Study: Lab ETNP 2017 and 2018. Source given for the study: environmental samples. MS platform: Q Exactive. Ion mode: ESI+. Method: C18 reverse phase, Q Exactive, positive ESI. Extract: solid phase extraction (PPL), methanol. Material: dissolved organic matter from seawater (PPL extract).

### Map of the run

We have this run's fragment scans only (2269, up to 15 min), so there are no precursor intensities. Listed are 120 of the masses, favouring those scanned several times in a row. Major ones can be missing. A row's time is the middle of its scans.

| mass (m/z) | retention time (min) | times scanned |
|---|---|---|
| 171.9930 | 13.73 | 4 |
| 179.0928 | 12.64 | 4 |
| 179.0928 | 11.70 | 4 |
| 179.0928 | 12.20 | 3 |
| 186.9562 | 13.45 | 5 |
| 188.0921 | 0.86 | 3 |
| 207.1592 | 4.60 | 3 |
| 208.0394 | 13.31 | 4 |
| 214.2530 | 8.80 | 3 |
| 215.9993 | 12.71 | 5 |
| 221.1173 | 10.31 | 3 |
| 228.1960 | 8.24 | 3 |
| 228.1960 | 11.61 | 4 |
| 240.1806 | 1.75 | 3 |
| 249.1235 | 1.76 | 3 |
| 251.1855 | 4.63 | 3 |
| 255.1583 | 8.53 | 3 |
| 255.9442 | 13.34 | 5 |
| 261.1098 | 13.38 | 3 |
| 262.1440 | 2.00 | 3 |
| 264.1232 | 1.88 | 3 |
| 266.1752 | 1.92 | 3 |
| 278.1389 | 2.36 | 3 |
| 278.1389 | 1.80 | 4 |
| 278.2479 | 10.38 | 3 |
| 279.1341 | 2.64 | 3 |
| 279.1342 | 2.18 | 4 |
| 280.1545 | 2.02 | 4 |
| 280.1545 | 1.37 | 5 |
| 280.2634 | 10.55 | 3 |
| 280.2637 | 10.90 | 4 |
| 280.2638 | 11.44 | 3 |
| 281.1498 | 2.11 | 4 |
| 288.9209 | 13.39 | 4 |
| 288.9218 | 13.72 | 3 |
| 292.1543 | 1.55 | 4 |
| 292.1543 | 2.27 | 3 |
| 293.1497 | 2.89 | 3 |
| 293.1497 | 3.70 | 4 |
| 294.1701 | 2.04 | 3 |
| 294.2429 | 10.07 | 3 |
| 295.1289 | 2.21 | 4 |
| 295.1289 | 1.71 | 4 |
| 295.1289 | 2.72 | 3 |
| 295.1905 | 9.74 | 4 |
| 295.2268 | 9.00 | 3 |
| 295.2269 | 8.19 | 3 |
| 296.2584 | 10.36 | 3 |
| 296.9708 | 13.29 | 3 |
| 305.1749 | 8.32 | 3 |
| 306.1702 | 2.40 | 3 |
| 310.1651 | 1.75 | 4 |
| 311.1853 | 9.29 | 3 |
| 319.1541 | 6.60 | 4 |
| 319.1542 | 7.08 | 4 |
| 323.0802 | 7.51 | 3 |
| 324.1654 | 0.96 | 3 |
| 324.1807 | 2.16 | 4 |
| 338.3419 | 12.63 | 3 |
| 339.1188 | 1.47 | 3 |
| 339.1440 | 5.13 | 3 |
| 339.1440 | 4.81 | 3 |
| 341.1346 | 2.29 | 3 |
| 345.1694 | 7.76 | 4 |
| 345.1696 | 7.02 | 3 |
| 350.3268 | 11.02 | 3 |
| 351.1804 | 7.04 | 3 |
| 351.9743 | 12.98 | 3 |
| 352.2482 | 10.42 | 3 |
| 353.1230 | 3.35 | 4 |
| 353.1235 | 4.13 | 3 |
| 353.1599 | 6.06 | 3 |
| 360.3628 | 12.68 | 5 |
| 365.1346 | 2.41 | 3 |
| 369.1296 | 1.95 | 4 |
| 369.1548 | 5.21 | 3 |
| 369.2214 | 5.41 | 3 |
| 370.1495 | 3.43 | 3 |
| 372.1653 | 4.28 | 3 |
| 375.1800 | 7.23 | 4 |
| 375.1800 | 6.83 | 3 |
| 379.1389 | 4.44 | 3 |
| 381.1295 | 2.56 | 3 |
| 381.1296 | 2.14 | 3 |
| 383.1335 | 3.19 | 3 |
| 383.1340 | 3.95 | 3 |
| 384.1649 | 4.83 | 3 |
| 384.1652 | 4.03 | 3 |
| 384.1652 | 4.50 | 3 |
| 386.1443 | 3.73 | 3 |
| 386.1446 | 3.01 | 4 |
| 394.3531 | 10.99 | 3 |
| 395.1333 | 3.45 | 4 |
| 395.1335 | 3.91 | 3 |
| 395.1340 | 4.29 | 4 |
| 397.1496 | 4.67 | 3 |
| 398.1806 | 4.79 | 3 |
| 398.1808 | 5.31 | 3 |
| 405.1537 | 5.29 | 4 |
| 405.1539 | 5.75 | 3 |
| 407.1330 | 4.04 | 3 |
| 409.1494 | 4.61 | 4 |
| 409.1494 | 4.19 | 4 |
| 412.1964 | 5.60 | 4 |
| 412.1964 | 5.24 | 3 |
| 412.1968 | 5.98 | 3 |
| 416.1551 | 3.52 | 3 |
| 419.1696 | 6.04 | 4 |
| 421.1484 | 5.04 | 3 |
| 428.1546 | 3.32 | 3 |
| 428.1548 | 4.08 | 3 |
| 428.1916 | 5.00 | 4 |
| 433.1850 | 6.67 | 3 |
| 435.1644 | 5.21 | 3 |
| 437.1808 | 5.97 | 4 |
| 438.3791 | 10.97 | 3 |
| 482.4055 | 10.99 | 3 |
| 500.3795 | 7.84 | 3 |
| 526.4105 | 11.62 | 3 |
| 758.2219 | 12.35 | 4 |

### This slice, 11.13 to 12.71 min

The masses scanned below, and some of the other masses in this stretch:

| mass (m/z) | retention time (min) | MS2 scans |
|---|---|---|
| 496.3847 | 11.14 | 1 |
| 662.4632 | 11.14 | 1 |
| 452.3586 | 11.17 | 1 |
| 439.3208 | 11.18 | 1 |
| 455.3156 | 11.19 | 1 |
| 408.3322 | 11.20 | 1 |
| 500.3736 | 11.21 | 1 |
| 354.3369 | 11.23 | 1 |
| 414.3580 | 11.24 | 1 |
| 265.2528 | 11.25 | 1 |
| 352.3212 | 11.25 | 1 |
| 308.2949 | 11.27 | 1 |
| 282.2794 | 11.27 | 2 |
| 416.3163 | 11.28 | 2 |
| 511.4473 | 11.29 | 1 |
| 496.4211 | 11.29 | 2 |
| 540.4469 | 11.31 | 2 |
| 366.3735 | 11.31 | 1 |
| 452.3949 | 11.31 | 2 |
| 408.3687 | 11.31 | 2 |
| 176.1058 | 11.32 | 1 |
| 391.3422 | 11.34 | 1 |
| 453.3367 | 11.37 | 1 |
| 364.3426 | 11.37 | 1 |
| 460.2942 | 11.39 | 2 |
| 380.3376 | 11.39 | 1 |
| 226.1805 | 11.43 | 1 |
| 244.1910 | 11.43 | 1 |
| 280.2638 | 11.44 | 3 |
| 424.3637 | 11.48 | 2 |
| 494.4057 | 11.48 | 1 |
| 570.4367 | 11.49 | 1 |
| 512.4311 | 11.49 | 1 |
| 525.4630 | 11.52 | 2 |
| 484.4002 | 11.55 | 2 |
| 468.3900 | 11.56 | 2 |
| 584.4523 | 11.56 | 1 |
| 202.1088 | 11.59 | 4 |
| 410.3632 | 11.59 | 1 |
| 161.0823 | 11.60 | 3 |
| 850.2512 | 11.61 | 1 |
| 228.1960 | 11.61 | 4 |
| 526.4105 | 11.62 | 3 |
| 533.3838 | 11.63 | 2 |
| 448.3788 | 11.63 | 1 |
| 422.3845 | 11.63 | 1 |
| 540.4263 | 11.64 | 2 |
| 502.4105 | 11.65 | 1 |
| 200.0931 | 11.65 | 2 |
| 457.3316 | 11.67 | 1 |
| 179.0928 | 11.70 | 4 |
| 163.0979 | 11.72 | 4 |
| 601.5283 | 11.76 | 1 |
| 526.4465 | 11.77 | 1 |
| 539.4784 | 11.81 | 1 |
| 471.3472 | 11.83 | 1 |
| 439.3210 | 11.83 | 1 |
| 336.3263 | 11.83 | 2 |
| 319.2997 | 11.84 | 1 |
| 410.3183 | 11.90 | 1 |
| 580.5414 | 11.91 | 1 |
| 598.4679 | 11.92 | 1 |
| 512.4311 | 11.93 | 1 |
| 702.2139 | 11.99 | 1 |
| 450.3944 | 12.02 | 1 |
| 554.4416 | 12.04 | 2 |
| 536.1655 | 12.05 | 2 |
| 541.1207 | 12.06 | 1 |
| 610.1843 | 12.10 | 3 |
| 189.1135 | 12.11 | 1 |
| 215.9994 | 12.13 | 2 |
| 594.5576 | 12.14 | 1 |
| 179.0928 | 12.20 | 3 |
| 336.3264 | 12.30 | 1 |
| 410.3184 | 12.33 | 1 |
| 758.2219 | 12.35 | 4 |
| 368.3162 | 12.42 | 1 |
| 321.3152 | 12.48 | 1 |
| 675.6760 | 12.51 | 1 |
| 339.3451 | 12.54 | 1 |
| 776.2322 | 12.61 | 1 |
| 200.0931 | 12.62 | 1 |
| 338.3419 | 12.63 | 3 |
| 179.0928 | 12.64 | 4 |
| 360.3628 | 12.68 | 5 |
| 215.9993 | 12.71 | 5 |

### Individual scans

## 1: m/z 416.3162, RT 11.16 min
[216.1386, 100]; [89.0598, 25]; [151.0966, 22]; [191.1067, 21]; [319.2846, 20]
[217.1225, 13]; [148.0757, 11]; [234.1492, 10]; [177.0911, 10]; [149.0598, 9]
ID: The ion is C26H42NO3+. A better scan would help confirm this.
Assigned peaks: 148.0757 = C9H10NO+; 149.0598 = C9H9O2+; 177.0911 = C11H13O2+; 191.1067 = C12H15O2+; 216.1386 = C14H18NO+; 217.1225 = C14H17O2+ loss of C12H25NO; 234.1492 = C14H20NO2+ loss of C12H22O

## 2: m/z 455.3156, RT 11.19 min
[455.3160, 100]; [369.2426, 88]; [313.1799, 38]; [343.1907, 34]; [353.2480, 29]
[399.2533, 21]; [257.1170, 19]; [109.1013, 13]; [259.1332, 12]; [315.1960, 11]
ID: Tentative composition C29H43O4+.
Assigned peaks: 109.1013 = C8H13+; 257.1170 = C16H17O3+ loss of C13H26O; 259.1332 = C16H19O3+ loss of C13H24O; 313.1799 = C20H25O3+ loss of C9H18O; 315.1960 = C20H27O3+ loss of C9H16O; 343.1907 = C21H27O4+ loss of C8H16; 353.2480 = C24H33O2+ loss of C5H10O2; 369.2426 = C24H33O3+ loss of C5H10O; 399.2533 = C25H35O4+ loss of C4H8; 455.3160 = precursor

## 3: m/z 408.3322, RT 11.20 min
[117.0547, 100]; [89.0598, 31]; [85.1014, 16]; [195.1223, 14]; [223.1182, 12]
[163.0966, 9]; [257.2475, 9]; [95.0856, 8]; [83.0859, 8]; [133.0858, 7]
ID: Tentatively methyl 2-[2-[2-(2-dodecoxyethoxy)ethoxy]ethoxy]acetate, CCCCCCCCCCCCOCCOCCOCCOCC(=O)OC or a related isomer (C21H42O6, [M+NH4]+). Class: Carboxylic acids and derivatives.
Assigned peaks: 83.0859 = C6H11+; 85.1014 = C6H13+; 95.0856 = C7H11+; 117.0547 = C5H9O3+; 163.0966 = C7H15O4+; 195.1223 = C8H19O5+; 223.1182 = C9H19O6+ loss of C12H27N; 257.2475 = C16H33O2+ loss of C5H13NO4

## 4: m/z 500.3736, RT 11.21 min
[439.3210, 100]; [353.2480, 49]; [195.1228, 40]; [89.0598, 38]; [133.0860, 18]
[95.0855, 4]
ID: The ion is C31H50NO4+. A better scan would help confirm this.
Assigned peaks: 95.0855 = C7H11+; 353.2480 = C24H33O2+ loss of C7H17NO2; 439.3210 = C29H43O3+ loss of C2H7NO

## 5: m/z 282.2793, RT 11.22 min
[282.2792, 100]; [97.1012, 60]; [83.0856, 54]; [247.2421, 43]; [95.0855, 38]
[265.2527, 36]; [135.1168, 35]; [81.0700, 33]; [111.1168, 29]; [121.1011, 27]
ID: A weak lead: FA 18:1 amide, C18H35NO, [M+H]+.
Assigned peaks: 81.0700 = C6H9+; 83.0856 = C6H11+ loss of C12H25NO; 95.0855 = C7H11+ loss of C11H25NO; 97.1012 = C7H13+ loss of C11H23NO; 111.1168 = C8H15+ loss of C10H21NO; 121.1011 = C9H13+; 135.1168 = C10H15+; 247.2421 = C18H31+ loss of H2O + NH3; 265.2527 = C18H33O+ loss of NH3; 282.2792 = precursor

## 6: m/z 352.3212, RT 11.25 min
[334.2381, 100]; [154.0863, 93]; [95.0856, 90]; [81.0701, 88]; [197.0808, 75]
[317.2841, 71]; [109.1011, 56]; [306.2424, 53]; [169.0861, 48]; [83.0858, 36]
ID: The ion is C22H42NO2+.
Assigned peaks: 81.0701 = C6H9+; 83.0858 = C6H11+; 95.0856 = C7H11+; 109.1011 = C8H13+; 154.0863 = C8H12NO2+ loss of C14H30; 317.2841 = C22H37O+ loss of H2O + NH3

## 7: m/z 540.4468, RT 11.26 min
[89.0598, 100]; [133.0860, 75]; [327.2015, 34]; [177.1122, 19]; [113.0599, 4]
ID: Tentatively CCCCCCCCCCCCCCOCCOCCOCCOCCOCCOCCOCCO or a related isomer (C28H58O8, [M+NH4]+). Class: Organooxygen compounds.
Assigned peaks: 113.0599 = C6H9O2+; 327.2015 = C14H31O8+

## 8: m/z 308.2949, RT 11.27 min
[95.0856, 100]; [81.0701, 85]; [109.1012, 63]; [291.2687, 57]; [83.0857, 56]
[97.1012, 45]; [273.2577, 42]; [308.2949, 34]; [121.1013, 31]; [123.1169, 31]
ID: A weak lead: FA 20:2 amide, C20H37NO, [M+H]+.
Assigned peaks: 81.0701 = C6H9+; 83.0857 = C6H11+; 95.0856 = C7H11+; 97.1012 = C7H13+; 109.1012 = C8H13+ loss of C12H25NO; 121.1013 = C9H13+ loss of C11H25NO; 123.1169 = C9H15+ loss of C11H23NO; 273.2577 = C20H33+ loss of H2O + NH3; 291.2687 = C20H35O+ loss of NH3; 308.2949 = precursor

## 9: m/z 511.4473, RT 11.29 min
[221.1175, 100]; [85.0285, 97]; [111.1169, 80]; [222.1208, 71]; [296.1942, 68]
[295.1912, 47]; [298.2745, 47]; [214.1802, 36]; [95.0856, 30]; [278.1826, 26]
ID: Tentative composition C30H59N2O4+. The call may need more than this one scan.
Assigned peaks: 85.0285 = C4H5O2+; 95.0856 = C7H11+; 111.1169 = C8H15+; 214.1802 = C12H24NO2+; 221.1175 = C13H17O3+; 298.2745 = C18H36NO2+

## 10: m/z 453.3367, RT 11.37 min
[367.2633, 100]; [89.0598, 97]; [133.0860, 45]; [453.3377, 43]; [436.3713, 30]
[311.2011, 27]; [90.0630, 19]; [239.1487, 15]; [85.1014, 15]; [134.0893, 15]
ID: The ion is C30H45O3+.
Assigned peaks: 85.1014 = C6H13+; 311.2011 = C21H27O2+ loss of C9H18O; 367.2633 = C25H35O2+ loss of C5H10O; 453.3377 = precursor

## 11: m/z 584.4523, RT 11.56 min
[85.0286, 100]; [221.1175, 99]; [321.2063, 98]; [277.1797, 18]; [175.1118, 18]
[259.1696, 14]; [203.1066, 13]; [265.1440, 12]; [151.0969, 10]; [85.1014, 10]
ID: The ion is C33H62NO7+.
Assigned peaks: 85.0286 = C4H5O2+; 85.1014 = C6H13+; 151.0969 = C6H15O4+; 175.1118 = C12H15O+; 203.1066 = C13H15O2+; 221.1175 = C13H17O3+; 259.1696 = C17H23O2+; 265.1440 = C15H21O4+; 277.1797 = C17H25O3+; 321.2063 = C19H29O4+

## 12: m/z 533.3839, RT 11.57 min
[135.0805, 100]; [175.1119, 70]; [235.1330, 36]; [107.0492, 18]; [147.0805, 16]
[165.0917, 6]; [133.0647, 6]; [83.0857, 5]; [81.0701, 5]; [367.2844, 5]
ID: Tentative composition C32H53O6+.
Assigned peaks: 81.0701 = C6H9+; 83.0857 = C6H11+; 107.0492 = C7H7O+; 133.0647 = C9H9O+; 135.0805 = C9H11O+; 147.0805 = C10H11O+; 165.0917 = C10H13O2+; 175.1119 = C12H15O+; 235.1330 = C14H19O3+; 367.2844 = C22H39O4+ loss of C10H14O2

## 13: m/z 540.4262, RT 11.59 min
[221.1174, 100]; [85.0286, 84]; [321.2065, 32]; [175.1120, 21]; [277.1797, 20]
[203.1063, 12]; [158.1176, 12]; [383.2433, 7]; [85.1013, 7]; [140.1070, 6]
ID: Tentative composition C31H58NO6+.
Assigned peaks: 85.0286 = C4H5O2+; 85.1013 = C6H13+; 158.1176 = C8H16NO2+; 175.1120 = C12H15O+; 203.1063 = C13H15O2+; 221.1174 = C13H17O3+; 277.1797 = C17H25O3+; 383.2433 = C21H35O6+ loss of C10H23N

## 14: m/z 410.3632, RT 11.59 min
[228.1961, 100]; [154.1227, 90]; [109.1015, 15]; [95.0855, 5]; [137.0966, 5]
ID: Ion C25H48NO3+, likely [M+H]+ of C25H47NO3; structure open.
Assigned peaks: 95.0855 = C7H11+; 109.1015 = C8H13+; 137.0966 = C9H13O+; 154.1227 = C9H16NO+; 228.1961 = C13H26NO2+ loss of C12H22O

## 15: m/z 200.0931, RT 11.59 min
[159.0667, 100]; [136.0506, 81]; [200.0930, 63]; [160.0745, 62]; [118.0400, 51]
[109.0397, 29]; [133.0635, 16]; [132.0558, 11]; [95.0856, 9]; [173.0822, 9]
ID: The ion is C10H10N5+.
Assigned peaks: 118.0400 = C6H4N3+ loss of C4H6N2; 132.0558 = C7H6N3+ loss of C3H4N2; 133.0635 = C7H7N3+•; 159.0667 = C8H7N4+ loss of C2H3N; 160.0745 = C8H8N4+•; 173.0822 = C9H9N4+ loss of HCN; 200.0930 = precursor

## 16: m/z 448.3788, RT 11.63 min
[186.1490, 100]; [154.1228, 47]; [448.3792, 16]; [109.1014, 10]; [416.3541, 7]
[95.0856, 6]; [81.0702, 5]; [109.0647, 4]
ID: Tentative composition C28H50NO3+.
Assigned peaks: 81.0702 = C6H9+; 95.0856 = C7H11+; 109.0647 = C7H9O+; 109.1014 = C8H13+; 154.1228 = C9H16NO+; 186.1490 = C10H20NO2+; 448.3792 = precursor

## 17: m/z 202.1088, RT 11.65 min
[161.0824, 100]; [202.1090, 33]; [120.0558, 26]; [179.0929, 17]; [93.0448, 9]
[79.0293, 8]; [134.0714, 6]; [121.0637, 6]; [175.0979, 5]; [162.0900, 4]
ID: The ion is C10H12N5+.
Assigned peaks: 79.0293 = C4H3N2+ loss of C6H9N3; 93.0448 = C5H5N2+ loss of C5H7N3; 120.0558 = C6H6N3+ loss of C4H6N2; 134.0714 = C7H8N3+ loss of C3H4N2; 161.0824 = C8H9N4+ loss of C2H3N; 175.0979 = C9H11N4+ loss of HCN; 202.1090 = precursor

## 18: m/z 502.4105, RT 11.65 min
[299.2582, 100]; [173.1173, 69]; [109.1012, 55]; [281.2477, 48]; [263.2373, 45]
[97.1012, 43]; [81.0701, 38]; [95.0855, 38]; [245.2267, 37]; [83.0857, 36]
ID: The ion is C28H56NO6+.
Assigned peaks: 81.0701 = C6H9+; 83.0857 = C6H11+; 95.0855 = C7H11+; 97.1012 = C7H13+; 109.1012 = C8H13+; 173.1173 = C9H17O3+; 245.2267 = C18H29+; 263.2373 = C18H31O+; 281.2477 = C18H33O2+; 299.2582 = C18H35O3+

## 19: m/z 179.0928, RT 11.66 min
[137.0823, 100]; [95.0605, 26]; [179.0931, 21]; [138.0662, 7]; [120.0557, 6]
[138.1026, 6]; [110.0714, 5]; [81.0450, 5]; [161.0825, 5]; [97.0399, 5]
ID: The ion is C8H11N4O+.
Assigned peaks: 81.0450 = C4H5N2+ loss of C4H6N2O; 95.0605 = C5H7N2+ loss of C3H4N2O; 97.0399 = C4H5N2O+ loss of C4H6N2; 110.0714 = C5H8N3+ loss of C3H3NO; 120.0557 = C6H6N3+ loss of C2H5NO; 137.0823 = C6H9N4+ loss of C2H2O; 138.0662 = C6H8N3O+ loss of C2H3N; 161.0825 = C8H9N4+ loss of H2O; 179.0931 = precursor

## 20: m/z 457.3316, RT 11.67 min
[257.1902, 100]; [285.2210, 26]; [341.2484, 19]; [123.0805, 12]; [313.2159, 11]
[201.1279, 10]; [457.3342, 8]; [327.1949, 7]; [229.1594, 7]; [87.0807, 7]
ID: The ion is C29H45O4+.
Assigned peaks: 87.0807 = C5H11O+; 123.0805 = C8H11O+; 201.1279 = C14H17O+; 229.1594 = C16H21O+; 257.1902 = C18H25O+; 285.2210 = C20H29O+ loss of C9H16O3; 313.2159 = C21H29O2+ loss of C8H16O2; 327.1949 = C21H27O3+ loss of C8H18O; 341.2484 = C23H33O2+ loss of C6H12O2; 457.3342 = precursor

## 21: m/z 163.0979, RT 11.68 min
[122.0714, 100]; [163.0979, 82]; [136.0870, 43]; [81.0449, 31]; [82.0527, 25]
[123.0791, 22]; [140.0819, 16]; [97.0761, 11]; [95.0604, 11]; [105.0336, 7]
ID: The ion is C8H11N4+.
Assigned peaks: 81.0449 = C4H5N2+ loss of C4H6N2; 95.0604 = C5H7N2+ loss of C3H4N2; 97.0761 = C5H9N2+ loss of C3H2N2; 122.0714 = C6H8N3+ loss of C2H3N; 123.0791 = C6H9N3+•; 136.0870 = C7H10N3+ loss of HCN; 163.0979 = precursor

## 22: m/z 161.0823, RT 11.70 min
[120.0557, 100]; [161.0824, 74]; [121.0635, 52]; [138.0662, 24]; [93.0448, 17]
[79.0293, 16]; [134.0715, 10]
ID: The ion is C8H9N4+.
Assigned peaks: 79.0293 = C4H3N2+ loss of C4H6N2; 93.0448 = C5H5N2+ loss of C3H4N2; 120.0557 = C6H6N3+ loss of C2H3N; 121.0635 = C6H7N3+•; 134.0715 = C7H8N3+ loss of HCN; 161.0824 = precursor

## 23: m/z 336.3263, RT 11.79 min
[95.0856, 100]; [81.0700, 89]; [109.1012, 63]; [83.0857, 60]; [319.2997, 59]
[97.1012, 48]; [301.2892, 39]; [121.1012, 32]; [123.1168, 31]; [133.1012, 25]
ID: Ion C22H42NO+, likely [M+H]+ of C22H41NO; structure open.
Assigned peaks: 81.0700 = C6H9+; 83.0857 = C6H11+; 95.0856 = C7H11+; 97.1012 = C7H13+; 109.1012 = C8H13+; 121.1012 = C9H13+; 123.1168 = C9H15+; 133.1012 = C10H13+; 301.2892 = C22H37+ loss of H2O + NH3; 319.2997 = C22H39O+ loss of NH3

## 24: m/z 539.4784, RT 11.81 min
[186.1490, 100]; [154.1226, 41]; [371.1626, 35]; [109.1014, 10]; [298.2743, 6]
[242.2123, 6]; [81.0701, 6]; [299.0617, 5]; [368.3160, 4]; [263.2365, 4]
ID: Tentative composition C32H63N2O4+.
Assigned peaks: 81.0701 = C6H9+; 109.1014 = C8H13+; 154.1226 = C9H16NO+; 186.1490 = C10H20NO2+; 242.2123 = C14H28NO2+; 263.2365 = C18H31O+; 298.2743 = C18H36NO2+; 368.3160 = C22H42NO3+ loss of C10H21NO

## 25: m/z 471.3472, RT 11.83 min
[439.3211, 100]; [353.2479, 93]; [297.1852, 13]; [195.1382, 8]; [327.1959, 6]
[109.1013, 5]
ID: The ion is C30H47O4+.
Assigned peaks: 109.1013 = C8H13+; 195.1382 = C12H19O2+; 297.1852 = C20H25O2+ loss of C10H22O2; 327.1959 = C21H27O3+ loss of C9H20O; 353.2479 = C24H33O2+ loss of C6H14O2; 439.3211 = C29H43O3+ loss of CH4O

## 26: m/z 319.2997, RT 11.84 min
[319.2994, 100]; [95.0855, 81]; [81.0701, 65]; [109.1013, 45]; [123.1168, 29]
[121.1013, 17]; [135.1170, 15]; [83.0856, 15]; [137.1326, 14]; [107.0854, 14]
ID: Appears at about the same time as scan 23, and the two masses fit one molecule, C22H41NO, as [M+H]+ there and [M+H-NH3]+ here. That would make the ion C22H39O+.
Assigned peaks: 81.0701 = C6H9+; 83.0856 = C6H11+; 95.0855 = C7H11+; 107.0854 = C8H11+; 109.1013 = C8H13+; 121.1013 = C9H13+ loss of C13H26O; 123.1168 = C9H15+ loss of C13H24O; 135.1170 = C10H15+ loss of C12H24O; 137.1326 = C10H17+ loss of C12H22O; 319.2994 = precursor

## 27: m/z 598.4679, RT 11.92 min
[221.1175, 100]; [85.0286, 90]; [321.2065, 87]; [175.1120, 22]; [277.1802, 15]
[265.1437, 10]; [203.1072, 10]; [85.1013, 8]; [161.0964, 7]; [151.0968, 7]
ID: Ion C34H64NO7+, likely [M+NH4]+ of C34H60O7; structure open.
Assigned peaks: 85.0286 = C4H5O2+; 85.1013 = C6H13+; 151.0968 = C6H15O4+; 161.0964 = C11H13O+; 175.1120 = C12H15O+; 203.1072 = C13H15O2+; 221.1175 = C13H17O3+; 265.1437 = C15H21O4+; 277.1802 = C17H25O3+; 321.2065 = C19H29O4+

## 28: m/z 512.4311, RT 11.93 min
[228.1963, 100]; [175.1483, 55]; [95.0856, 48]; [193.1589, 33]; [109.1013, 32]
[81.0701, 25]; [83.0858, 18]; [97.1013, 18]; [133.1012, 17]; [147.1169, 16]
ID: Tentative composition C30H58NO5+.
Assigned peaks: 81.0701 = C6H9+; 83.0858 = C6H11+; 95.0856 = C7H11+; 97.1013 = C7H13+; 109.1013 = C8H13+; 133.1012 = C10H13+; 147.1169 = C11H15+; 175.1483 = C13H19+; 193.1589 = C13H21O+; 228.1963 = C13H26NO2+

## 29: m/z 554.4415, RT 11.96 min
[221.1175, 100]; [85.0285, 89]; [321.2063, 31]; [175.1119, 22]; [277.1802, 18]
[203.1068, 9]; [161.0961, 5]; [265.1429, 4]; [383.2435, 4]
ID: Ion C32H60NO6+, likely [M+NH4]+ of C32H56O6; structure open.
Assigned peaks: 85.0285 = C4H5O2+; 161.0961 = C11H13O+; 175.1119 = C12H15O+; 203.1068 = C13H15O2+; 221.1175 = C13H17O3+; 265.1429 = C15H21O4+; 277.1802 = C17H25O3+; 383.2435 = C21H35O6+ loss of C11H25N

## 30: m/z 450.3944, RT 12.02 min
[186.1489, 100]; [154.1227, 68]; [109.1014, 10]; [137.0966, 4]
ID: The ion is C28H52NO3+. Class: Fatty Acyls.
Assigned peaks: 109.1014 = C8H13+; 137.0966 = C9H13O+; 154.1227 = C9H16NO+; 186.1489 = C10H20NO2+

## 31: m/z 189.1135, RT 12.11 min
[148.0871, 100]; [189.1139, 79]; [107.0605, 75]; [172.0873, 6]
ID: The ion is C10H13N4+.
Assigned peaks: 107.0605 = C6H7N2+ loss of C4H6N2; 148.0871 = C8H10N3+ loss of C2H3N; 172.0873 = C10H10N3+ loss of NH3; 189.1139 = precursor

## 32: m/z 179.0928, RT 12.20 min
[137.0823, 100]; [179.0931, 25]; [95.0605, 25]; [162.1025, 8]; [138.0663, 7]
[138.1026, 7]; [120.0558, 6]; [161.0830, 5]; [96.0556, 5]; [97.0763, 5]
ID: The ion is C8H11N4O+.
Assigned peaks: 95.0605 = C5H7N2+ loss of C3H4N2O; 96.0556 = C4H6N3+ loss of C4H5NO; 97.0763 = C5H9N2+ loss of C3H2N2O; 120.0558 = C6H6N3+ loss of C2H5NO; 137.0823 = C6H9N4+ loss of C2H2O; 138.0663 = C6H8N3O+ loss of C2H3N; 161.0830 = C8H9N4+ loss of H2O; 179.0931 = precursor

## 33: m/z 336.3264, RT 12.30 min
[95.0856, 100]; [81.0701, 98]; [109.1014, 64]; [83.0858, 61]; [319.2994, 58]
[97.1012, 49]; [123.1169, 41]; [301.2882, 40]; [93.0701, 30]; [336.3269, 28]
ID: Ion C22H42NO+, likely [M+H]+ of C22H41NO; structure open.
Assigned peaks: 81.0701 = C6H9+; 83.0858 = C6H11+; 93.0701 = C7H9+; 95.0856 = C7H11+; 97.1012 = C7H13+; 109.1014 = C8H13+; 123.1169 = C9H15+; 301.2882 = C22H37+ loss of H2O + NH3; 319.2994 = C22H39O+ loss of NH3; 336.3269 = precursor

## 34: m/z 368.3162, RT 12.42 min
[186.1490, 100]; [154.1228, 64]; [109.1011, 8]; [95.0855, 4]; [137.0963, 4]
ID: Ion C22H42NO3+, likely [M+H]+ of C22H41NO3; structure open.
Assigned peaks: 95.0855 = C7H11+; 109.1011 = C8H13+; 137.0963 = C9H13O+; 154.1228 = C9H16NO+; 186.1490 = C10H20NO2+ loss of C12H22O

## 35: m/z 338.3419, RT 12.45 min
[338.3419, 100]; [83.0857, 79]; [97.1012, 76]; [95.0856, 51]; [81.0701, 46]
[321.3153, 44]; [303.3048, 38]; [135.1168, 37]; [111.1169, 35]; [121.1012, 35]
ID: The ion is C22H44NO+. Class: Fatty Acyls. May be an in-source fragment.
Assigned peaks: 81.0701 = C6H9+; 83.0857 = C6H11+; 95.0856 = C7H11+; 97.1012 = C7H13+; 111.1169 = C8H15+; 121.1012 = C9H13+; 135.1168 = C10H15+; 303.3048 = C22H39+ loss of H2O + NH3; 321.3153 = C22H41O+ loss of NH3; 338.3419 = precursor

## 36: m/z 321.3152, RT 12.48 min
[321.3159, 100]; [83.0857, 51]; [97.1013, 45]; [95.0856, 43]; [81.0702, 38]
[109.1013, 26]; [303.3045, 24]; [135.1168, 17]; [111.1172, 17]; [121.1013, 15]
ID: The ion is C22H41O+. Class: Fatty Acyls. May be an in-source fragment.
Assigned peaks: 81.0702 = C6H9+; 83.0857 = C6H11+; 95.0856 = C7H11+; 97.1013 = C7H13+; 109.1013 = C8H13+; 111.1172 = C8H15+; 121.1013 = C9H13+; 135.1168 = C10H15+ loss of C12H26O; 303.3045 = C22H39+ loss of H2O; 321.3159 = precursor

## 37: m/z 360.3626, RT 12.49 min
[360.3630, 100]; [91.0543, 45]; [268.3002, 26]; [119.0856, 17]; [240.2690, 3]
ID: The ion is C25H46N+. Class: Benzene and substituted derivatives.
Assigned peaks: 91.0543 = C7H7+; 119.0856 = C9H11+; 240.2690 = C16H34N+ loss of C9H12; 268.3002 = C18H38N+ loss of C7H8; 360.3630 = precursor

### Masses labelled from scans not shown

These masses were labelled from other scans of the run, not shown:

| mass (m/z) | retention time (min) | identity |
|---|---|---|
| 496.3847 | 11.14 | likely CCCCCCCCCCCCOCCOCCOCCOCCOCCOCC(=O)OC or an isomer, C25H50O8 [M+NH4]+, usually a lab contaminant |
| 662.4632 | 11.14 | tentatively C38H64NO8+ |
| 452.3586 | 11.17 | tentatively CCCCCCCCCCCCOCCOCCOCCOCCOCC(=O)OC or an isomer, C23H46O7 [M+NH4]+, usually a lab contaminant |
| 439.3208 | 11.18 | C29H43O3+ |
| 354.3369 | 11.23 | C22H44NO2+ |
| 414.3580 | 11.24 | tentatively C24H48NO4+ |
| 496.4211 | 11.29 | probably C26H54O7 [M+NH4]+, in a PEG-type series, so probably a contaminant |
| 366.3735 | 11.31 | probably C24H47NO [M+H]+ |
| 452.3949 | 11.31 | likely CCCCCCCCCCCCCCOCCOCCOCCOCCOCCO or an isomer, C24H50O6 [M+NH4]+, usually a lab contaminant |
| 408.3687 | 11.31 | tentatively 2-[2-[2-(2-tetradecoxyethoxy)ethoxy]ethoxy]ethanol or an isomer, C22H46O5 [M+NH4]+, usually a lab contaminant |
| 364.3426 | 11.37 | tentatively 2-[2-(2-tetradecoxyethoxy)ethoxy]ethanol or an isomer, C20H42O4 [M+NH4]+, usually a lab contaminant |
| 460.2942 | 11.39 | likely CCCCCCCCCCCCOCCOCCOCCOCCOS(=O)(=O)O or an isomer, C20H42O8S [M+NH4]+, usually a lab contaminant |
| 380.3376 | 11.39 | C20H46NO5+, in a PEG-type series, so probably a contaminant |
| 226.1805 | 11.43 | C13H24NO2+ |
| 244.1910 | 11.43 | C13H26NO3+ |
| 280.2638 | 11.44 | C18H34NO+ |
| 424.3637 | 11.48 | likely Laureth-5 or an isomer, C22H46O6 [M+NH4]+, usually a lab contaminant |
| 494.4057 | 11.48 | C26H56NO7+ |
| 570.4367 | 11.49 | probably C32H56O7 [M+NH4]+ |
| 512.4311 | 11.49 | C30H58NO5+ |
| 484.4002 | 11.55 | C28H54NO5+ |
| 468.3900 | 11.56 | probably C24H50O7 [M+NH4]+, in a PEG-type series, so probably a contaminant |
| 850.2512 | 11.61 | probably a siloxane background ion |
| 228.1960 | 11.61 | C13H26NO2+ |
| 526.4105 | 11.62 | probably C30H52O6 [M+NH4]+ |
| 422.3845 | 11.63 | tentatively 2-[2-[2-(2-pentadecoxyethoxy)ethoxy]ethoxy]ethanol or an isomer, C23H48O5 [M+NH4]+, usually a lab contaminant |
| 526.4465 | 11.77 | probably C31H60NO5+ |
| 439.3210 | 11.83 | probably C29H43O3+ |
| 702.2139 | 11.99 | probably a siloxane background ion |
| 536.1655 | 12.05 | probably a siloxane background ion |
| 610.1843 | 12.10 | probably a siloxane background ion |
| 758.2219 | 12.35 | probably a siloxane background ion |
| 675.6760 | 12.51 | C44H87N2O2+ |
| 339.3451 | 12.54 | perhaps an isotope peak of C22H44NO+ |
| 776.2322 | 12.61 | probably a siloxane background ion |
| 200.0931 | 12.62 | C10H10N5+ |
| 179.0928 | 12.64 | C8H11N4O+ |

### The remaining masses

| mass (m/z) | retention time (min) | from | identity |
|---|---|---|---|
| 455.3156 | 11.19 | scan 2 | tentatively C29H43O4+ |
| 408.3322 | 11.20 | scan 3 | tentatively methyl 2-[2-[2-(2-dodecoxyethoxy)ethoxy]ethoxy]acetate or an isomer, C21H42O6 [M+NH4]+, usually a lab contaminant |
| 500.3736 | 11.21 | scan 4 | probably C31H50NO4+ |
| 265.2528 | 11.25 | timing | probably [M+H-NH3]+ of the molecule that gives 282.2794 (tentatively FA 18:1 amide), usually a lab contaminant |
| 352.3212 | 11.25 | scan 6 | C22H42NO2+ |
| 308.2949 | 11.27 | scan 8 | tentatively FA 20:2 amide, C20H37NO [M+H]+ |
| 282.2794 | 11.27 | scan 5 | tentatively FA 18:1 amide, C18H35NO [M+H]+, usually a lab contaminant |
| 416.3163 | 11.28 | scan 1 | probably C26H42NO3+ |
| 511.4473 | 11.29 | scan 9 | tentatively C30H59N2O4+ |
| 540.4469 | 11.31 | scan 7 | tentatively CCCCCCCCCCCCCCOCCOCCOCCOCCOCCOCCOCCO or an isomer, C28H58O8 [M+NH4]+, usually a lab contaminant |
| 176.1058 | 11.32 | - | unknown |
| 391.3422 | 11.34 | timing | probably [M+H]+ of the molecule that gives 408.3687 (C22H46O5), usually a lab contaminant |
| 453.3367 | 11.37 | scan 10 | C30H45O3+ |
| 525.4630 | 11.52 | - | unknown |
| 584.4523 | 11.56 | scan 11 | C33H62NO7+ |
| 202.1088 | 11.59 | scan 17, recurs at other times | C10H12N5+ (perhaps background, or a peak's tail) |
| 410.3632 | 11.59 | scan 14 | probably C25H47NO3 [M+H]+ |
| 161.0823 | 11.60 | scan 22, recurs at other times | C8H9N4+ (perhaps background, or a peak's tail) |
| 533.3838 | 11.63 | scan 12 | tentatively C32H53O6+ |
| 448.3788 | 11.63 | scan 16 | tentatively C28H50NO3+ |
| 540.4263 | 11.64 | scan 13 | tentatively C31H58NO6+ |
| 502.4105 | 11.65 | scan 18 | C28H56NO6+ |
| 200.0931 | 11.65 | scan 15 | C10H10N5+ |
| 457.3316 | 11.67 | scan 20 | C29H45O4+ |
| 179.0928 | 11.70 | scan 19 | C8H11N4O+ |
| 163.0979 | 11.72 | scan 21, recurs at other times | C8H11N4+ (perhaps background, or a peak's tail) |
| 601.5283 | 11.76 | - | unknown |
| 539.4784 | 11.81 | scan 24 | tentatively C32H63N2O4+ |
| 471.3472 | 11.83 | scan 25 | C30H47O4+ |
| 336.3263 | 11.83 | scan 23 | probably C22H41NO [M+H]+ |
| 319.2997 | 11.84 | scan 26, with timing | probably [M+H-NH3]+ of the molecule that gives 336.3263 (C22H41NO) |
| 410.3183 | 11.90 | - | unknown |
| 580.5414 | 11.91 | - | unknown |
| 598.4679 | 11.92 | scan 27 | probably C34H60O7 [M+NH4]+ |
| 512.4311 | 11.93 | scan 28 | tentatively C30H58NO5+ |
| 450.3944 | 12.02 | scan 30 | C28H52NO3+ |
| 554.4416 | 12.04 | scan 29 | probably C32H56O6 [M+NH4]+ |
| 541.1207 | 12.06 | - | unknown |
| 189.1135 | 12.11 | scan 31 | C10H13N4+ |
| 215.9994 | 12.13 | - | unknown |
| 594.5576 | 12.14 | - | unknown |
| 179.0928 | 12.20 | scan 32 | C8H11N4O+ |
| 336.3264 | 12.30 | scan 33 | probably C22H41NO [M+H]+ |
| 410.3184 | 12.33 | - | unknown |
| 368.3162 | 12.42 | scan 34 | probably C22H41NO3 [M+H]+ |
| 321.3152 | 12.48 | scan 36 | C22H41O+ |
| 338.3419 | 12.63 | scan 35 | C22H44NO+ |
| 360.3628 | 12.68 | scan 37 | C25H46N+ |
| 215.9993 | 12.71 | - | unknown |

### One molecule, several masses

- At 11.27 min, 2 masses probably come from one molecule, tentatively FA 18:1 amide (C18H35NO), usually a lab contaminant: 282.2794 [M+H]+ and 265.2528 [M+H-NH3]+.
- At 11.31 min, 2 masses probably come from one molecule, tentatively 2-[2-[2-(2-tetradecoxyethoxy)ethoxy]ethoxy]ethanol or an isomer (C22H46O5), usually a lab contaminant: 408.3687 [M+NH4]+ and 391.3422 [M+H]+.
- At 11.83 min, 2 masses probably come from one molecule, C22H41NO: 336.3263 [M+H]+ and 319.2997 [M+H-NH3]+.